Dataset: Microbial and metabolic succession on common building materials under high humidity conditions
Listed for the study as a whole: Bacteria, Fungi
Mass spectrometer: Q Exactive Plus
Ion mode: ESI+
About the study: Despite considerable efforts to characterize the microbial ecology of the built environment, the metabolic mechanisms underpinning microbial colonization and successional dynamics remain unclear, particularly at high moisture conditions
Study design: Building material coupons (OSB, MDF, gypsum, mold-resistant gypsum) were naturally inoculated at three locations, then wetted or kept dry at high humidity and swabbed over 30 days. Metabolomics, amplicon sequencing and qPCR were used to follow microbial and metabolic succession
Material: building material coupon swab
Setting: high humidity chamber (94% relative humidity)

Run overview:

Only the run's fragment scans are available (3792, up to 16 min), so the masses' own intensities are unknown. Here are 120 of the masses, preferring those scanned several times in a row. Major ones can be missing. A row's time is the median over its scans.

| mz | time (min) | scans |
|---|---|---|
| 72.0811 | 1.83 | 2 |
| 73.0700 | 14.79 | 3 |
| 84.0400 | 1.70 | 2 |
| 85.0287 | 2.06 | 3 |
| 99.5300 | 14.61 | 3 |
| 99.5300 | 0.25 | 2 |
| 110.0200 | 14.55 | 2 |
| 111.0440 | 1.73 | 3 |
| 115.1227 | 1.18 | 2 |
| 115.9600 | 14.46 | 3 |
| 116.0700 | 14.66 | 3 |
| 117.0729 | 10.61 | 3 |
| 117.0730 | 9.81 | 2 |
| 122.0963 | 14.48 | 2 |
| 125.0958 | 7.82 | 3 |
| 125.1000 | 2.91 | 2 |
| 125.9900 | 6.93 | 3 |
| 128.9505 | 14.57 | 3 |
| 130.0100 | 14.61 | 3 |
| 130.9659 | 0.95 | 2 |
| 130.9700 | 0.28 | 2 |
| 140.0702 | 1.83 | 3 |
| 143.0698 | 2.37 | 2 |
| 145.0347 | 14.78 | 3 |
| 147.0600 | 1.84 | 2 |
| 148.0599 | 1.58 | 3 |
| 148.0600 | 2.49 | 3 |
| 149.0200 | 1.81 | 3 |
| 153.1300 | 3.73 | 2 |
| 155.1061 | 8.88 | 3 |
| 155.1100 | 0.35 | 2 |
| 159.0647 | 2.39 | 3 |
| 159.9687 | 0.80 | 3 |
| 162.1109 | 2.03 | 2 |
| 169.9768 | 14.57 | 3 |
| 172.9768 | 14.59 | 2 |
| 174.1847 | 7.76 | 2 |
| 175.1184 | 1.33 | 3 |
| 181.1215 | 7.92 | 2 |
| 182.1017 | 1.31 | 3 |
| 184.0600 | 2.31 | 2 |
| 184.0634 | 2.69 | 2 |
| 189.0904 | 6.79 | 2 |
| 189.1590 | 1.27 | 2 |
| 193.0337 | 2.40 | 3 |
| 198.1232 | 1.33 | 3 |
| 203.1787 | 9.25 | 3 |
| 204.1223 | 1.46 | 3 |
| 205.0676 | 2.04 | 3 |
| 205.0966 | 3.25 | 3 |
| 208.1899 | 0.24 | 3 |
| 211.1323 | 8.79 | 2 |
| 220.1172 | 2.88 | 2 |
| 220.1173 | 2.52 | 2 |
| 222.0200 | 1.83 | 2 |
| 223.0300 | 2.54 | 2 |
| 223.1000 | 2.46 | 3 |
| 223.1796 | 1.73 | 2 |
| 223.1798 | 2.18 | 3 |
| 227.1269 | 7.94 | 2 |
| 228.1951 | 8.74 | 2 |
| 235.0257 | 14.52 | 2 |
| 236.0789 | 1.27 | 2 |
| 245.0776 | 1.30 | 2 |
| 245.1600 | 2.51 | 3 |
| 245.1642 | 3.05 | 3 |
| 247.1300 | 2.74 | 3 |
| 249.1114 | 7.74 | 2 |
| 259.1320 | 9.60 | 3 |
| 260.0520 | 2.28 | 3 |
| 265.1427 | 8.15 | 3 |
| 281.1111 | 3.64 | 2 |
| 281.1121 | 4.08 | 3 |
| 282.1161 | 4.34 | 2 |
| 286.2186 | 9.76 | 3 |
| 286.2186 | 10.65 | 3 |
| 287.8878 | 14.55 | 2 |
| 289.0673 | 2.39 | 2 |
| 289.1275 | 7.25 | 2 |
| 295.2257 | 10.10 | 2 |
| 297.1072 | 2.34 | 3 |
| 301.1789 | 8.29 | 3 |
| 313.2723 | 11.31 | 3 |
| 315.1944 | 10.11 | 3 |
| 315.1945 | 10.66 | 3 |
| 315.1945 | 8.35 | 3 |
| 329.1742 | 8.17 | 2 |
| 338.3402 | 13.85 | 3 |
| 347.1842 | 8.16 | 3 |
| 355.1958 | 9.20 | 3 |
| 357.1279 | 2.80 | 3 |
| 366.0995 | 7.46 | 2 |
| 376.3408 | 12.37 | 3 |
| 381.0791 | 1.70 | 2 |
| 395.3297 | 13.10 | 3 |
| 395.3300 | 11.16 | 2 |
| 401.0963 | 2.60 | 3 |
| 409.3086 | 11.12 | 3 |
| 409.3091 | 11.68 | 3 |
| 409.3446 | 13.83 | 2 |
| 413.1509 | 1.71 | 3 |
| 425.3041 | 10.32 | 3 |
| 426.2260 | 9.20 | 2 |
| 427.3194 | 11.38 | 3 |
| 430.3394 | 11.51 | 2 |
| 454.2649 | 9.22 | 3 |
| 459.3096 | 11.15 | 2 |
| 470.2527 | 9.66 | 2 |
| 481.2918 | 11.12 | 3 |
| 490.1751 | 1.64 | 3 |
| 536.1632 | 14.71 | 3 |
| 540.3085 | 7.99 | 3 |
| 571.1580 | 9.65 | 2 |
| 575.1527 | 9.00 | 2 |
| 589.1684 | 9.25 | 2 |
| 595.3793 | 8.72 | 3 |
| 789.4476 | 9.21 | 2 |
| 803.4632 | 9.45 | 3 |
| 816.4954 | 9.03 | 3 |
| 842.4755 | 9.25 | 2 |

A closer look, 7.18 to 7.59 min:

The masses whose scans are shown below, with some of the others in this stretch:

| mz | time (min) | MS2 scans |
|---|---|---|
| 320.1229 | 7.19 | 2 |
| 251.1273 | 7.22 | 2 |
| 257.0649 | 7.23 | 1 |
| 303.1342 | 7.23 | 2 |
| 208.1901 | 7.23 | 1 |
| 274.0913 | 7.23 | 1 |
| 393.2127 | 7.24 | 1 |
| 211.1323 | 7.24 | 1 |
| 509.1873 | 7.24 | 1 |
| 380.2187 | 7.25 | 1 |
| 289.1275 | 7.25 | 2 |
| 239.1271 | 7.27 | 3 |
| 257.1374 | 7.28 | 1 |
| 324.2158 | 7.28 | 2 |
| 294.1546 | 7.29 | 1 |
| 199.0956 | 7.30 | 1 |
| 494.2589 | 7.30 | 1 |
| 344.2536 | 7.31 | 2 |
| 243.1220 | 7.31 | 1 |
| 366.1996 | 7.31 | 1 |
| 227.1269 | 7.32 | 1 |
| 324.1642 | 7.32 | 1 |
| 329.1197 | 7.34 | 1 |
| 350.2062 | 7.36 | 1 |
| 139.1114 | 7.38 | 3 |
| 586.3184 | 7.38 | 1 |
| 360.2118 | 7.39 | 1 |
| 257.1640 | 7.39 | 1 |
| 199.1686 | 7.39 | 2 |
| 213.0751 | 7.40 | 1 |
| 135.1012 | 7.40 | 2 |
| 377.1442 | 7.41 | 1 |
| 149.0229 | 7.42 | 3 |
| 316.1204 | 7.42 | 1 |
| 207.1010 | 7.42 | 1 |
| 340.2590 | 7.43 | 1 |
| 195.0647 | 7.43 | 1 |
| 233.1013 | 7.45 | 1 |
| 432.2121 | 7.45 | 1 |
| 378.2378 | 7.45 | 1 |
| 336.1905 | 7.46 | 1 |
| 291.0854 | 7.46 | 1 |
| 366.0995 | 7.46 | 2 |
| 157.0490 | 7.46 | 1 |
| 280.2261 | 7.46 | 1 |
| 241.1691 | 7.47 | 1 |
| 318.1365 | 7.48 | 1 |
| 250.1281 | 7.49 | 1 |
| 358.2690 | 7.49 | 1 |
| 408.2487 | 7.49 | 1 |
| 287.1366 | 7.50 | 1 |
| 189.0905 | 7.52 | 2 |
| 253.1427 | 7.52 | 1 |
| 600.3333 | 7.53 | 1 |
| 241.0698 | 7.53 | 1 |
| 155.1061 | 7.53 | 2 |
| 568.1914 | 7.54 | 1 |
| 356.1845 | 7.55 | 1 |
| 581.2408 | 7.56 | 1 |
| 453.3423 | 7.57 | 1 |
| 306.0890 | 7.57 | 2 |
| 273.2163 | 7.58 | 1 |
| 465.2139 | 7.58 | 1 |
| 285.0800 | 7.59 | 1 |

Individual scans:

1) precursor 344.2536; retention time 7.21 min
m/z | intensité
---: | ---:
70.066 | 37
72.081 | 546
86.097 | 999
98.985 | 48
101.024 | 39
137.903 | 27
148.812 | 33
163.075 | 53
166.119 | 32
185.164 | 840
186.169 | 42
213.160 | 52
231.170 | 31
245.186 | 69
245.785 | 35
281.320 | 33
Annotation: Ion C17H34N3O4+, likely [M+H]+ of C17H33N3O4; structure open.
Fragment ions: m/z 72.081 C4H10N+; m/z 86.097 C5H12N+; m/z 163.075 C10H11O2+; m/z 185.164 C10H21N2O+ (C7H13NO3 lost); m/z 213.160 C11H21N2O2+ (C6H13NO2 lost); m/z 245.186 C12H25N2O3+ (C5H9NO lost)
Possible structures for C17H33N3O4 [M+H]+ (probability): 6% Val-Ile-Ile, CCC(C)C(NC(=O)C(NC(=O)C(N)C(C)C)C(C)CC)C(=O)O; 4% Val-Ile-Leu, CCC(C)C(NC(=O)C(N)C(C)C)C(=O)NC(CC(C)C)C(=O)O; 3% Val-Leu-Ile, CCC(C)C(NC(=O)C(CC(C)C)NC(=O)C(N)C(C)C)C(=O)O; 87% not listed

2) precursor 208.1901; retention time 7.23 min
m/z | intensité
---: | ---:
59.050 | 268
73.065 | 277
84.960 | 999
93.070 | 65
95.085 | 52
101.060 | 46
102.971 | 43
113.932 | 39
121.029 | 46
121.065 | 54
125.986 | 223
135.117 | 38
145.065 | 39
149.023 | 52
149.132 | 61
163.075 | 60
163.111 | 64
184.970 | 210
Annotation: Tentative composition C10H26NO3+. This scan alone may not settle the call. Some main peaks are unassigned, so the spectrum may be mixed.

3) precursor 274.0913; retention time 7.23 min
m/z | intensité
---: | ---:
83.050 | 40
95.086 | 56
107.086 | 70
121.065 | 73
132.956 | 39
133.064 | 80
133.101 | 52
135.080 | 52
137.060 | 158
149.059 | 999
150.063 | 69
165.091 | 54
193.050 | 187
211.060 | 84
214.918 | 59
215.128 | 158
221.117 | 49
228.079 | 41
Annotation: Ion C11H16NO7+, likely [M+NH4]+ of C11H12O7; structure open.
Fragment ions: m/z 83.050 C5H7O+ (C6H9NO6 lost); m/z 95.086 C7H11+ (C4H5NO7 lost); m/z 107.086 C8H11+ (C3H5NO7 lost); m/z 121.065 C8H9O+ (C3H7NO6 lost); m/z 133.064 C9H9O+ (C2H7NO6 lost); m/z 133.101 C10H13+ (CH3NO7 lost); m/z 135.080 C9H11O+ (C2H5NO6 lost); m/z 137.060 C8H9O2+ (C3H7NO5 lost); m/z 149.059 C9H9O2+ (C2H7NO5 lost); m/z 165.091 C10H13O2+ (CH3NO5 lost); m/z 193.050 C10H9O4+; m/z 211.060 C10H11O5+ (CH5NO2 lost)

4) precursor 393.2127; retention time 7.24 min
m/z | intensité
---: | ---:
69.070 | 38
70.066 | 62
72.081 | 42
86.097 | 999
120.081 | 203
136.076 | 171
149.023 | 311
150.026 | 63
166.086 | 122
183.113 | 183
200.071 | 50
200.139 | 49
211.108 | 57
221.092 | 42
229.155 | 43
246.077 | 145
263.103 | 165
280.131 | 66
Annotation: Ion C19H29N4O5+, likely [M+H]+ of C19H28N4O5; structure open.
Fragment ions: m/z 70.066 C4H8N+; m/z 72.081 C4H10N+; m/z 86.097 C5H12N+; m/z 120.081 C8H10N+; m/z 136.076 C8H10NO+; m/z 149.023 C8H5O3+; m/z 166.086 C9H12NO2+; m/z 183.113 C9H15N2O2+; m/z 200.071 C12H10NO2+ (C7H19N3O3 lost); m/z 200.139 C9H18N3O2+ (C10H11NO3 lost); m/z 211.108 C10H15N2O3+ (C9H14N2O2 lost); m/z 221.092 C11H13N2O3+ (C8H16N2O2 lost); m/z 229.155 C11H21N2O3+ (C8H8N2O2 lost); m/z 246.077 C13H12NO4+ (C6H17N3O lost); m/z 263.103 C13H15N2O4+ (C6H14N2O lost)

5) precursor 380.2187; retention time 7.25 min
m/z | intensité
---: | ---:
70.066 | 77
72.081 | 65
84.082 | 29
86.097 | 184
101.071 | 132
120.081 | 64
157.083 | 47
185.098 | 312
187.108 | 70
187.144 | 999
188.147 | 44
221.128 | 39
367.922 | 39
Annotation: Tentatively Thr-Ile-Phe, CCC(C)C(NC(=O)C(N)C(C)O)C(=O)NC(Cc1ccccc1)C(=O)O or a related isomer (C19H29N3O5, [M+H]+). Class: Polypeptides.
Fragment ions: m/z 70.066 C4H8N+; m/z 72.081 C4H10N+; m/z 86.097 C5H12N+; m/z 101.071 C4H9N2O+; m/z 120.081 C8H10N+; m/z 187.108 C8H15N2O3+ (C11H15NO2 lost); m/z 187.144 C9H19N2O2+ (C10H11NO3 lost)
Possible structures for C19H29N3O5 [M+H]+ (probability): 44% Thr-Ile-Phe, CCC(C)C(NC(=O)C(N)C(C)O)C(=O)NC(Cc1ccccc1)C(=O)O; 7% Thr-Leu-Phe, CC(C)CC(NC(=O)C(N)C(C)O)C(=O)NC(Cc1ccccc1)C(=O)O; 49% not listed

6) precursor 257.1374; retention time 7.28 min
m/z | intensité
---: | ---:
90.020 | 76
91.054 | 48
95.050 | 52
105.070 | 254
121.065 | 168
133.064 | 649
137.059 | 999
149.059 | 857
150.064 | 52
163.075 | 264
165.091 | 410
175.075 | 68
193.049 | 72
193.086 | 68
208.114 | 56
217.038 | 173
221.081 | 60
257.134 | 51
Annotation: [M+H]+ of C13H20O5; best candidate, uncertain: 2-[4-(3-Hydroxypropyl)-2-methoxyphenoxy]-1,3-propanediol, COc1cc(CCCO)ccc1OC(CO)CO.
Fragment ions: m/z 91.054 C7H7+ (C6H14O5 lost); m/z 95.050 C6H7O+ (C7H14O4 lost); m/z 105.070 C8H9+ (C5H12O5 lost); m/z 121.065 C8H9O+ (C5H12O4 lost); m/z 133.064 C9H9O+; m/z 137.059 C8H9O2+ (C5H12O3 lost); m/z 163.075 C10H11O2+; m/z 165.091 C10H13O2+ (C3H8O3 lost); m/z 175.075 C11H11O2+; m/z 193.086 C11H13O3+
Possible structures for C13H20O5 [M+H]+ (probability): 58% 2-[4-(3-Hydroxypropyl)-2-methoxyphenoxy]-1,3-propanediol, COc1cc(CCCO)ccc1OC(CO)CO; 42% not listed

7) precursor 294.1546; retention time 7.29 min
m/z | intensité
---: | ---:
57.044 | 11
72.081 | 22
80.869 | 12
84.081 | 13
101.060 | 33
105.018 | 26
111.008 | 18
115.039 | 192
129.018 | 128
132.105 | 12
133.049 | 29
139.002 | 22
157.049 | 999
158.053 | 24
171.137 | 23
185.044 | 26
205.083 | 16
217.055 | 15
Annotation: [M+NH4]+ of C12H20O7, probably Triethyl citrate, CCOC(=O)CC(O)(CC(=O)OCC)C(=O)OCC. Class: Carboxylic acids and derivatives.
Fragment ions: m/z 115.039 C5H7O3+ (C7H17NO4 lost); m/z 129.018 C5H5O4+; m/z 157.049 C7H9O4+
Possible structures for C12H20O7 [M+NH4]+ (probability): 87% Triethyl citrate, CCOC(=O)CC(O)(CC(=O)OCC)C(=O)OCC; 13% not listed

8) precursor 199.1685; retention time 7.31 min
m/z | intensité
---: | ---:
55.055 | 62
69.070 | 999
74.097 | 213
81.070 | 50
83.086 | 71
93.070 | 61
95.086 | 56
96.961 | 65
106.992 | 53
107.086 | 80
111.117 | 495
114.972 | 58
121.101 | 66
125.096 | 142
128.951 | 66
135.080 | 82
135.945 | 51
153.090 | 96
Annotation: Ion C12H23O2+, likely [M+H]+ of C12H22O2; structure open.
Fragment ions: m/z 55.055 C4H7+ (C8H16O2 lost); m/z 69.070 C5H9+ (C7H14O2 lost); m/z 81.070 C6H9+ (C6H14O2 lost); m/z 83.086 C6H11+ (C6H12O2 lost); m/z 93.070 C7H9+; m/z 95.086 C7H11+ (C5H12O2 lost); m/z 107.086 C8H11+; m/z 111.117 C8H15+ (C4H8O2 lost); m/z 121.101 C9H13+; m/z 125.096 C8H13O+ (C4H10O lost)

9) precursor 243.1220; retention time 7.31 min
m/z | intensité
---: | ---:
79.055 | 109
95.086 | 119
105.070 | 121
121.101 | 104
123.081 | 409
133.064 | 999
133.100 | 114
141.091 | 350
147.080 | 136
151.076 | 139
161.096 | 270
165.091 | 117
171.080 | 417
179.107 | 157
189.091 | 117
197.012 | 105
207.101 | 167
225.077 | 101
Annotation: Tentative composition C12H19O5+.
Fragment ions: m/z 79.055 C6H7+ (C6H12O5 lost); m/z 95.086 C7H11+ (C5H8O5 lost); m/z 105.070 C8H9+ (C4H10O5 lost); m/z 121.101 C9H13+ (C3H6O5 lost); m/z 123.081 C8H11O+ (C4H8O4 lost); m/z 133.064 C9H9O+; m/z 133.100 C10H13+ (C2H6O5 lost); m/z 141.091 C8H13O2+ (C4H6O3 lost); m/z 147.080 C10H11O+; m/z 151.076 C9H11O2+ (C3H8O3 lost); m/z 161.096 C11H13O+; m/z 165.091 C10H13O2+ (C2H6O3 lost); m/z 171.080 C12H11O+; m/z 179.107 C11H15O2+ (CH2O2 + H2O lost); m/z 189.091 C12H13O2+ (3 H2O lost); m/z 207.101 C12H15O3+ (2 H2O lost)

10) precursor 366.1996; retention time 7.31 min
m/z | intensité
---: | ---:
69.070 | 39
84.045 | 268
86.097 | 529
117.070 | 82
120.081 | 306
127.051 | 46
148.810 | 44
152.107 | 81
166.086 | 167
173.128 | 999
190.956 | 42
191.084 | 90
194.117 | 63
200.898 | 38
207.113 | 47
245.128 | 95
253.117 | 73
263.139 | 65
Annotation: Ranked ion formulas (unconfirmed): C18H28N3O5+, score 0.09. Low-mass fragments fit 152.107 C9H14NO+, 120.081 C8H10N+, 117.070 C9H9+, 86.097 C5H12N+, 84.045 C4H6NO+.

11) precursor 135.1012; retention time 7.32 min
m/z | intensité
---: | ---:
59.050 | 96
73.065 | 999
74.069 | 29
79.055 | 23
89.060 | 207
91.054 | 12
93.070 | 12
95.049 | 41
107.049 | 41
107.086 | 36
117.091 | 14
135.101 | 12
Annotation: [M+H]+ of C6H14O3, probably 2-(2-Ethoxyethoxy)ethanol, CCOCCOCCO. Class: Organooxygen compounds.
Fragment ions: m/z 59.050 C3H7O+ (C3H8O2 lost); m/z 73.065 C4H9O+ (piece *CCOCC); m/z 89.060 C4H9O2+ (C2H6O lost); m/z 135.101 C6H15O3+ (precursor)
Possible structures for C6H14O3 [M+H]+ (probability): 80% 2-(2-Ethoxyethoxy)ethanol, CCOCCOCCO; 20% not listed

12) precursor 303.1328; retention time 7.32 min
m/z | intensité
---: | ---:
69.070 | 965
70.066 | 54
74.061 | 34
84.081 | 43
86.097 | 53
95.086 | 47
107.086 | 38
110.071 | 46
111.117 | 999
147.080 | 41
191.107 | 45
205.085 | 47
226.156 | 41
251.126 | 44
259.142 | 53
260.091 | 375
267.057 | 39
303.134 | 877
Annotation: The ion is best explained as C16H19N2O4+.
Fragment ions: m/z 69.070 C5H9+; m/z 70.066 C4H8N+; m/z 84.081 C5H10N+; m/z 86.097 C5H12N+; m/z 95.086 C7H11+; m/z 111.117 C8H15+ (C8H4N2O4 lost); m/z 147.080 C10H11O+ (C6H8N2O3 lost); m/z 191.107 C12H15O2+ (C4H4N2O2 lost); m/z 205.085 C12H13O3+ (C4H6N2O lost); m/z 260.091 C14H14NO4+ (C2H5N lost); m/z 303.134 C16H19N2O4+ (precursor)

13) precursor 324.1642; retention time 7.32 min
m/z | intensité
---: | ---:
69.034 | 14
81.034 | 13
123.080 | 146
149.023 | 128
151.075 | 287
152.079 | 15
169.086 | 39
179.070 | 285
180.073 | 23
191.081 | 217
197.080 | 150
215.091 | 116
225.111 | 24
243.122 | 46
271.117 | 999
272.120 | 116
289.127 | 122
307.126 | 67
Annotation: Tentatively the lipid MG 10:2;O4 (C13H22O8, [M+NH4]+).
Fragment ions: m/z 123.080 C8H11O+; m/z 149.023 C8H5O3+; m/z 151.075 C9H11O2+; m/z 179.070 C10H11O3+; m/z 197.080 C10H13O4+; m/z 215.091 C10H15O5+; m/z 243.122 C12H19O5+; m/z 271.117 C13H19O6+ (2 H2O + NH3 lost); m/z 289.127 C13H21O7+ (H2O + NH3 lost)

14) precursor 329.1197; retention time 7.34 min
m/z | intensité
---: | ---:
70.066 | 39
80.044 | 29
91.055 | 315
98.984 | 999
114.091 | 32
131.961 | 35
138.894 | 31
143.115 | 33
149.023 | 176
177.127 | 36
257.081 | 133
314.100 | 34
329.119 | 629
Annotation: Appears at about the same time as scan 13, and the two masses fit one molecule, C13H22O8, as [M+NH4]+ there and [M+Na]+ here. Tentatively the lipid MG 10:2;O4 (C13H22O8, [M+Na]+). Another ion of the same compound would help confirm this.
Fragment ions: m/z 91.055 C7H7+; m/z 149.023 C8H5O3+; m/z 329.119 C13H22NaO8+ (precursor)

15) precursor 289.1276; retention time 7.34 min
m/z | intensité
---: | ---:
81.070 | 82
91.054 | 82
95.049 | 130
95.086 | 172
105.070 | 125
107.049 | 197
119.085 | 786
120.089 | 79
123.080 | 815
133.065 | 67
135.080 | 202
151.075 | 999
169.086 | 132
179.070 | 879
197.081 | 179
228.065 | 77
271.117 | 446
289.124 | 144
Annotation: Appears at about the same time as scan 13, and together they fit one molecule, C13H22O8, as [M+NH4]+ there and [M+H-H2O]+ here. That would make the ion C13H21O7+.
Fragment ions: m/z 81.070 C6H9+; m/z 91.054 C7H7+ (C6H14O7 lost); m/z 95.049 C6H7O+ (C7H14O6 lost); m/z 95.086 C7H11+ (C6H10O7 lost); m/z 105.070 C8H9+ (C5H12O7 lost); m/z 107.049 C7H7O+ (C6H14O6 lost); m/z 119.085 C9H11+ (C4H10O7 lost); m/z 123.080 C8H11O+ (C5H10O6 lost); m/z 133.065 C9H9O+; m/z 135.080 C9H11O+ (C4H10O6 lost); m/z 151.075 C9H11O2+ (C4H10O5 lost); m/z 169.086 C9H13O3+ (C4H8O4 lost); m/z 179.070 C10H11O3+; m/z 197.081 C10H13O4+ (C3H8O3 lost); m/z 271.117 C13H19O6+ (H2O lost)

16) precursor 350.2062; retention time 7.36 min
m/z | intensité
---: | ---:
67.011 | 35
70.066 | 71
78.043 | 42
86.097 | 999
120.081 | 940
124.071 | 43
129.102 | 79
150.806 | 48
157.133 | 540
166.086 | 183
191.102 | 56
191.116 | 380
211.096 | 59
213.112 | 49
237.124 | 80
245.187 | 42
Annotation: Ion C18H28N3O4+, likely [M+H]+ of C18H27N3O4; structure open.
Fragment ions: m/z 70.066 C4H8N+; m/z 86.097 C5H12N+; m/z 120.081 C8H10N+; m/z 129.102 C6H13N2O+; m/z 157.133 C8H17N2O+ (C10H11NO3 lost); m/z 166.086 C9H12NO2+ (C9H16N2O2 lost); m/z 191.102 C7H15N2O4+ (C11H13N lost); m/z 211.096 C11H15O4+ (C7H13N3 lost); m/z 213.112 C11H17O4+ (C7H11N3 lost); m/z 237.124 C12H17N2O3+ (C6H11NO lost)
Possible structures for C18H27N3O4 [M+H]+ (probability): 16% Ala-Phe-Leu, CC(C)CC(NC(=O)C(Cc1ccccc1)NC(=O)C(C)N)C(=O)O; 12% Ala-Phe-Ile, CCC(C)C(NC(=O)C(Cc1ccccc1)NC(=O)C(C)N)C(=O)O; 72% not listed

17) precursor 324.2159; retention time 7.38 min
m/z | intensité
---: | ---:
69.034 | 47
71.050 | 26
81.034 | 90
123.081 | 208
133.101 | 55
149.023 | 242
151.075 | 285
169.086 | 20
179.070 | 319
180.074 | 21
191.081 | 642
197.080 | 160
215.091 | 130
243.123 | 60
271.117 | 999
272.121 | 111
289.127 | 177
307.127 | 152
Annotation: Composition C18H30NO4+; not identified further. Some main peaks are unassigned, so the spectrum may be mixed.

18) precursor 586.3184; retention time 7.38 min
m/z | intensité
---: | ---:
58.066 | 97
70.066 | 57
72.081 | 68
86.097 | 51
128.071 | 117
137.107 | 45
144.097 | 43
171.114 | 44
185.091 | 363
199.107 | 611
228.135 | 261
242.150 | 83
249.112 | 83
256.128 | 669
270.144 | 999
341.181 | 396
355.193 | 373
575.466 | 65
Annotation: Low-mass fragments fit 128.071 C6H10NO2+, 86.097 C5H12N+, 72.081 C4H10N+, 70.066 C4H8N+, 58.066 C3H8N+.

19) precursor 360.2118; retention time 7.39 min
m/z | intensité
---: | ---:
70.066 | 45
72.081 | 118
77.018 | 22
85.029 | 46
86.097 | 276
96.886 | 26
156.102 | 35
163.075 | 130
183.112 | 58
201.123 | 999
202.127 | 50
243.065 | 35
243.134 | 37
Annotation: Tentatively Leu-Asp-Ile, CCC(C)C(NC(=O)C(CC(=O)O)NC(=O)C(N)CC(C)C)C(=O)O or a related isomer (C16H29N3O6, [M+H]+).
Fragment ions: m/z 70.066 C4H8N+; m/z 72.081 C4H10N+; m/z 85.029 C4H5O2+; m/z 86.097 C5H12N+; m/z 163.075 C10H11O2+; m/z 183.112 C9H15N2O2+ (C7H15NO4 lost); m/z 201.123 C9H17N2O3+ (C7H13NO3 lost)

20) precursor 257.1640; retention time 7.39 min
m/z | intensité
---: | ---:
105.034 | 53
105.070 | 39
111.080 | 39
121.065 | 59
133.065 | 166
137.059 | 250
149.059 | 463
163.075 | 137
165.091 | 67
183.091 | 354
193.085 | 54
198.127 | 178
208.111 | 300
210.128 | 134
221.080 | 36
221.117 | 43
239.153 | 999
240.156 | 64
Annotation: Ion C16H21N2O+, likely [M+H]+ of C16H20N2O; structure open.
Fragment ions: m/z 105.034 C7H5O+ (C9H16N2 lost); m/z 121.065 C8H9O+ (C8H12N2 lost); m/z 133.065 C9H9O+ (C7H12N2 lost); m/z 183.091 C12H11N2+ (C4H10O lost); m/z 198.127 C14H16N+ (C2H5NO lost); m/z 208.111 C15H14N+; m/z 210.128 C15H16N+ (CH5NO lost); m/z 239.153 C16H19N2+ (H2O lost)

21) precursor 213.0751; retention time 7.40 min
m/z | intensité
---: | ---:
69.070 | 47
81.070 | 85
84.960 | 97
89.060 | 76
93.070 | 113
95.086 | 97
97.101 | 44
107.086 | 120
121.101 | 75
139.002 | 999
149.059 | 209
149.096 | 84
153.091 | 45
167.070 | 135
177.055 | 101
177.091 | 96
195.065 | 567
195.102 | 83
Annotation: Ion C10H13O5+, likely [M+H]+ of C10H12O5; structure open.
Fragment ions: m/z 69.070 C5H9+ (C5H4O5 lost); m/z 81.070 C6H9+ (C4H4O5 lost); m/z 89.060 C4H9O2+ (C6H4O3 lost); m/z 93.070 C7H9+ (C3H4O5 lost); m/z 95.086 C7H11+ (C3H2O5 lost); m/z 97.101 C7H13+ (C3O5 lost); m/z 107.086 C8H11+ (C2H2O5 lost); m/z 149.059 C9H9O2+ (CH2O2 + H2O lost); m/z 167.070 C9H11O3+ (CH2O2 lost); m/z 177.055 C10H9O3+ (2 H2O lost); m/z 195.065 C10H11O4+ (H2O lost)
Possible structures for C10H12O5 [M+H]+ (probability): 16% 5-[(2-methylpropan-2-yl)oxycarbonyl]furan-2-carboxylic acid, CC(C)(C)OC(=O)c1ccc(C(=O)O)o1; 84% not listed

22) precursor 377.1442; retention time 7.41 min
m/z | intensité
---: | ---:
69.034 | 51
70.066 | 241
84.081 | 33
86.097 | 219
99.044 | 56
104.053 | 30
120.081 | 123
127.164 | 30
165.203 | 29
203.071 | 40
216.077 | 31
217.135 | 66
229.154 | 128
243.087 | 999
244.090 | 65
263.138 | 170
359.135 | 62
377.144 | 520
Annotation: [M+H]+ of C17H20N4O6; best candidate, uncertain: Riboflavin, Cc1cc2nc3c(=O)[nH]c(=O)nc-3n(CC(O)C(O)C(O)CO)c2cc1C. Class: Pteridines and derivatives.
Fragment ions: m/z 69.034 C4H5O+; m/z 70.066 C4H8N+; m/z 86.097 C5H12N+; m/z 99.044 C5H7O2+; m/z 120.081 C8H10N+; m/z 203.071 C12H11O3+ (C5H10N4O3 lost); m/z 263.138 C14H19N2O3+ (C3H2N2O3 lost); m/z 359.135 C17H19N4O5+ (H2O lost); m/z 377.144 C17H21N4O6+ (precursor)
Possible structures for C17H20N4O6 [M+H]+ (probability): 56% Riboflavin, Cc1cc2nc3c(=O)[nH]c(=O)nc-3n(CC(O)C(O)C(O)CO)c2cc1C; 11% Cc1cccc2c1nc1c(=O)n(C)c(=O)nc-1n2CC(O)C(O)C(O)CO; 11% Cc1cc2nc3[nH]c(=O)n(CC(O)C(O)C(O)CO)c(=O)c3nc2cc1C; 8% Cc1cc2nc(-c3nnco3)c(=O)n(CC(O)C(O)C(O)CO)c2cc1C; 14% not listed

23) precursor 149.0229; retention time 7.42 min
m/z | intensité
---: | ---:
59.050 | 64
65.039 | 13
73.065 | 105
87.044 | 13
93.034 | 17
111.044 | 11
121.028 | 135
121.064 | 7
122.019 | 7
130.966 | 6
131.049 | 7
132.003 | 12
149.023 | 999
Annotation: Composition C8H5O3+; not identified further. This scan alone may not settle the call.

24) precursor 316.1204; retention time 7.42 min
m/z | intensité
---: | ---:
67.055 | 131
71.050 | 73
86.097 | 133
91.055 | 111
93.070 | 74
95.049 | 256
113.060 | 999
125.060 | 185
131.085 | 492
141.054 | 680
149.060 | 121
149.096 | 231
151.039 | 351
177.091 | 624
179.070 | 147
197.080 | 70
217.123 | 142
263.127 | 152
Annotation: Tentative composition C14H22NO5S+.
Fragment ions: m/z 67.055 C5H7+; m/z 71.050 C4H7O+; m/z 86.097 C5H12N+; m/z 91.055 C7H7+; m/z 93.070 C7H9+; m/z 95.049 C6H7O+; m/z 113.060 C6H9O2+; m/z 125.060 C7H9O2+ (C7H13NO3S lost); m/z 131.085 C10H11+ (C4H11NO5S lost); m/z 141.054 C7H9O3+ (C7H13NO2S lost); m/z 149.060 C9H9O2+ (C5H13NO3S lost); m/z 149.096 C10H13O+ (C4H9NO4S lost); m/z 151.039 C8H7O3+ (C6H15NO2S lost); m/z 177.091 C11H13O2+ (C3H9NO3S lost); m/z 179.070 C10H11O3+ (C4H11NO2S lost); m/z 197.080 C10H13O4+ (C4H9NOS lost)

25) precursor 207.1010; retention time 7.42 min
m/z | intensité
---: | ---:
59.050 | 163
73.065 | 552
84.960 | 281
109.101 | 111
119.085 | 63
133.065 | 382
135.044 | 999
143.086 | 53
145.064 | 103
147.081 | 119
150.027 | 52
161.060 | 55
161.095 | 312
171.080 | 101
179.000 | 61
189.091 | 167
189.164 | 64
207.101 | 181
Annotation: Composition C12H15O3+; not identified further.
Fragment ions: m/z 59.050 C3H7O+ (C9H8O2 lost); m/z 73.065 C4H9O+ (C8H6O2 lost); m/z 109.101 C8H13+ (C4H2O3 lost); m/z 119.085 C9H11+ (C3H4O3 lost); m/z 133.065 C9H9O+ (C3H6O2 lost); m/z 135.044 C8H7O2+ (C4H8O lost); m/z 143.086 C11H11+ (CH2O2 + H2O lost); m/z 145.064 C10H9O+ (C2H6O2 lost); m/z 147.081 C10H11O+ (C2H4O2 lost); m/z 161.060 C10H9O2+ (C2H6O lost); m/z 161.095 C11H13O+ (CH2O2 lost); m/z 171.080 C12H11O+ (2 H2O lost); m/z 189.091 C12H13O2+ (H2O lost); m/z 207.101 C12H15O3+ (precursor)

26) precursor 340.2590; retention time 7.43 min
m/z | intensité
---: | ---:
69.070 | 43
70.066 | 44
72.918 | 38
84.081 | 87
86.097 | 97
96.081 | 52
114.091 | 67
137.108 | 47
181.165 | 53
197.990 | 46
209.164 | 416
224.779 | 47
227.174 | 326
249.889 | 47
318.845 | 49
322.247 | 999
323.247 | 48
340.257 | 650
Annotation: Low-mass fragments fit 114.091 C6H12NO+, 96.081 C6H10N+, 86.097 C5H12N+, 84.081 C5H10N+.

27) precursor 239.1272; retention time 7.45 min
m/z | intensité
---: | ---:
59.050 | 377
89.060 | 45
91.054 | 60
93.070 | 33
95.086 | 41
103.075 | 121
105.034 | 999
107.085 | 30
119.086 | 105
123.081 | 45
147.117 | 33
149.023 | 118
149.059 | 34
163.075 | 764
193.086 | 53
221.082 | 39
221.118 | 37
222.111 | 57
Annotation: Ion C13H19O4+, likely [M+H]+ of C13H18O4; structure open.
Fragment ions: m/z 59.050 C3H7O+ (C10H12O3 lost); m/z 89.060 C4H9O2+ (C9H10O2 lost); m/z 91.054 C7H7+ (C6H12O4 lost); m/z 95.086 C7H11+ (C6H8O4 lost); m/z 103.075 C5H11O2+ (C8H8O2 lost); m/z 105.034 C7H5O+ (C6H14O3 lost); m/z 119.086 C9H11+ (C4H8O4 lost); m/z 123.081 C8H11O+ (C5H8O3 lost); m/z 163.075 C10H11O2+ (C3H8O2 lost); m/z 193.086 C11H13O3+ (C2H6O lost)
Possible structures for C13H18O4 [M+H]+ (probability): 14% 2-[2-(2-methoxyethoxy)ethoxy]-1-phenylethanone, COCCOCCOCC(=O)c1ccccc1; 9% 1-(2-hydroxypropoxy)propan-2-yl benzoate, CC(O)COCC(C)OC(=O)c1ccccc1; 77% not listed

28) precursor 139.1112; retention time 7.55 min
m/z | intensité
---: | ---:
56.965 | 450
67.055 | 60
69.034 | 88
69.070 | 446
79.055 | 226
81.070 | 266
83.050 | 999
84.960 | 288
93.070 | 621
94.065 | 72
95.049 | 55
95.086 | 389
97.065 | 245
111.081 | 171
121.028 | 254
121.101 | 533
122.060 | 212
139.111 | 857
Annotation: Composition C9H15O+; not identified further.
Fragment ions: m/z 67.055 C5H7+ (C4H8O lost); m/z 69.034 C4H5O+ (C5H10 lost); m/z 69.070 C5H9+ (C4H6O lost); m/z 79.055 C6H7+ (C3H8O lost); m/z 81.070 C6H9+ (C3H6O lost); m/z 83.050 C5H7O+ (C4H8 lost); m/z 93.070 C7H9+ (C2H6O lost); m/z 95.049 C6H7O+ (C3H8 lost); m/z 95.086 C7H11+ (C2H4O lost); m/z 97.065 C6H9O+ (C3H6 lost); m/z 111.081 C7H11O+ (C2H4 lost); m/z 121.101 C9H13+ (H2O lost); m/z 139.111 C9H15O+ (precursor)

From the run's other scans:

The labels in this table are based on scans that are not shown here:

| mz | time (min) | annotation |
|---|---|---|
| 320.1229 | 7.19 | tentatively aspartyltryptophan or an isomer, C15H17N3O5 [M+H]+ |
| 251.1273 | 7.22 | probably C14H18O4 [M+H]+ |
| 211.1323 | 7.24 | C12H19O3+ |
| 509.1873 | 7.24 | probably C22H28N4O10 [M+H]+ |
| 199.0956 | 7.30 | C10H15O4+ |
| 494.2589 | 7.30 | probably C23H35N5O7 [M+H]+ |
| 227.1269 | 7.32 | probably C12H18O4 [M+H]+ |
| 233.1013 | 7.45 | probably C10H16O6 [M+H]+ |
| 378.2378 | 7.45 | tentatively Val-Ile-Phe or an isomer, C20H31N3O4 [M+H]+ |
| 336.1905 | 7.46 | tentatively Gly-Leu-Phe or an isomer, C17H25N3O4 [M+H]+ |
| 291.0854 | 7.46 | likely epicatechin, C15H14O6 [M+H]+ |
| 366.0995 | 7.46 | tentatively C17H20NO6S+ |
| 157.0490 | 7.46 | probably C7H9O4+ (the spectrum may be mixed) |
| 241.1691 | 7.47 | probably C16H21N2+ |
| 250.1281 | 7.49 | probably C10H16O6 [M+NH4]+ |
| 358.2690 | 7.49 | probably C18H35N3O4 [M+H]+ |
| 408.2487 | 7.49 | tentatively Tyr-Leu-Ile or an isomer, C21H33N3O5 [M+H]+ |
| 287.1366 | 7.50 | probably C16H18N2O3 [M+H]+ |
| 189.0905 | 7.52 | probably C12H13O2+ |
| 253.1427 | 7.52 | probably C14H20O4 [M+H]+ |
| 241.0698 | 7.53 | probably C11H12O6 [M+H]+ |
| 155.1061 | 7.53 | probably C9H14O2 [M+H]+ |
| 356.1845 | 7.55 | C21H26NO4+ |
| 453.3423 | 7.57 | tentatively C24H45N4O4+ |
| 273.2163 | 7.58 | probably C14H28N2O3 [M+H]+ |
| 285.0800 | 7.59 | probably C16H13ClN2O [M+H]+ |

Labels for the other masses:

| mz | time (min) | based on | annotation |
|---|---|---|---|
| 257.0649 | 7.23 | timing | probably [M+H]+ of the molecule that gives 274.0913 (C11H12O7) |
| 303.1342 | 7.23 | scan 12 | C16H19N2O4+ |
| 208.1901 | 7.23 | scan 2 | tentatively C10H26NO3+ (the spectrum may be mixed) |
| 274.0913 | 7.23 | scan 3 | probably C11H12O7 [M+NH4]+ |
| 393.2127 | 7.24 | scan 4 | probably C19H28N4O5 [M+H]+ |
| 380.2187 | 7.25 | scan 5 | tentatively Thr-Ile-Phe or an isomer, C19H29N3O5 [M+H]+ |
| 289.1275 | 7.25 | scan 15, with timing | probably [M+H-H2O]+ of the molecule that gives 324.1642 (tentatively MG 10:2;O4) |
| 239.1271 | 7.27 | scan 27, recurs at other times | probably C13H18O4 [M+H]+ (perhaps background, or a peak's tail) |
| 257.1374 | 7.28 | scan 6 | tentatively 2-[4-(3-Hydroxypropyl)-2-methoxyphenoxy]-1,3-propanediol, C13H20O5 [M+H]+ |
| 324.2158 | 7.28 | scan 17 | probably C18H30NO4+ (the spectrum may be mixed) |
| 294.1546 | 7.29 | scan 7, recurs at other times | likely Triethyl citrate, C12H20O7 [M+NH4]+, usually a lab contaminant (perhaps background, or a peak's tail) |
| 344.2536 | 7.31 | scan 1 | probably C17H33N3O4 [M+H]+ |
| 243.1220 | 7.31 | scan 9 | tentatively C12H19O5+ |
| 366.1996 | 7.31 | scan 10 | not assigned |
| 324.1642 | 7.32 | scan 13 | tentatively MG 10:2;O4, C13H22O8 [M+NH4]+ |
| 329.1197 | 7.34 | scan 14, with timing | probably [M+Na]+ of the molecule that gives 324.1642 (tentatively MG 10:2;O4) |
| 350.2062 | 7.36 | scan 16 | probably C18H27N3O4 [M+H]+ |
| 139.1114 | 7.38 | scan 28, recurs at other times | C9H15O+ (perhaps background, or a peak's tail) |
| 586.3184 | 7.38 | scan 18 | not assigned |
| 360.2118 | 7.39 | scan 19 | tentatively Leu-Asp-Ile or an isomer, C16H29N3O6 [M+H]+ |
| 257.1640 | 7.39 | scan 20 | probably C16H20N2O [M+H]+ |
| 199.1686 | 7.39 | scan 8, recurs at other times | probably C12H22O2 [M+H]+ (perhaps background, or a peak's tail) |
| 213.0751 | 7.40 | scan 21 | probably C10H12O5 [M+H]+ |
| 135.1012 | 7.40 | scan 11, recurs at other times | likely 2-(2-Ethoxyethoxy)ethanol, C6H14O3 [M+H]+, usually a lab contaminant (perhaps background, or a peak's tail) |
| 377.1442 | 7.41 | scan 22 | tentatively Riboflavin, C17H20N4O6 [M+H]+ |
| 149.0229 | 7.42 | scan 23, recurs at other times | probably C8H5O3+ (perhaps background, or a peak's tail) |
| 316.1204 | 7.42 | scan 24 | tentatively C14H22NO5S+ |
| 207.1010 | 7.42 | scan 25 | C12H15O3+ |
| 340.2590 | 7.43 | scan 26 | not assigned |
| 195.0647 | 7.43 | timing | probably [M+H-H2O]+ of the molecule that gives 213.0751 (C10H12O5) |
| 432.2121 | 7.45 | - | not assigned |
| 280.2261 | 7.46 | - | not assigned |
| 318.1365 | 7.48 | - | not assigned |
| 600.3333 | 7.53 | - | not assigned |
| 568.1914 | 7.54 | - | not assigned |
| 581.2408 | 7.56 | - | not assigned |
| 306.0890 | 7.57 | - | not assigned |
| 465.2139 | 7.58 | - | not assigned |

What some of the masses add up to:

- At 7.23 min, 2 masses probably come from one molecule, C11H12O7: 274.0913 [M+NH4]+ and 257.0649 [M+H]+.
- At 7.32 min, 3 masses probably come from one molecule, tentatively MG 10:2;O4 (C13H22O8): 324.1642 [M+NH4]+, 329.1197 [M+Na]+ and 289.1275 [M+H-H2O]+.
- At 7.40 min, 2 masses probably come from one molecule, C10H12O5: 213.0751 [M+H]+ and 195.0647 [M+H-H2O]+.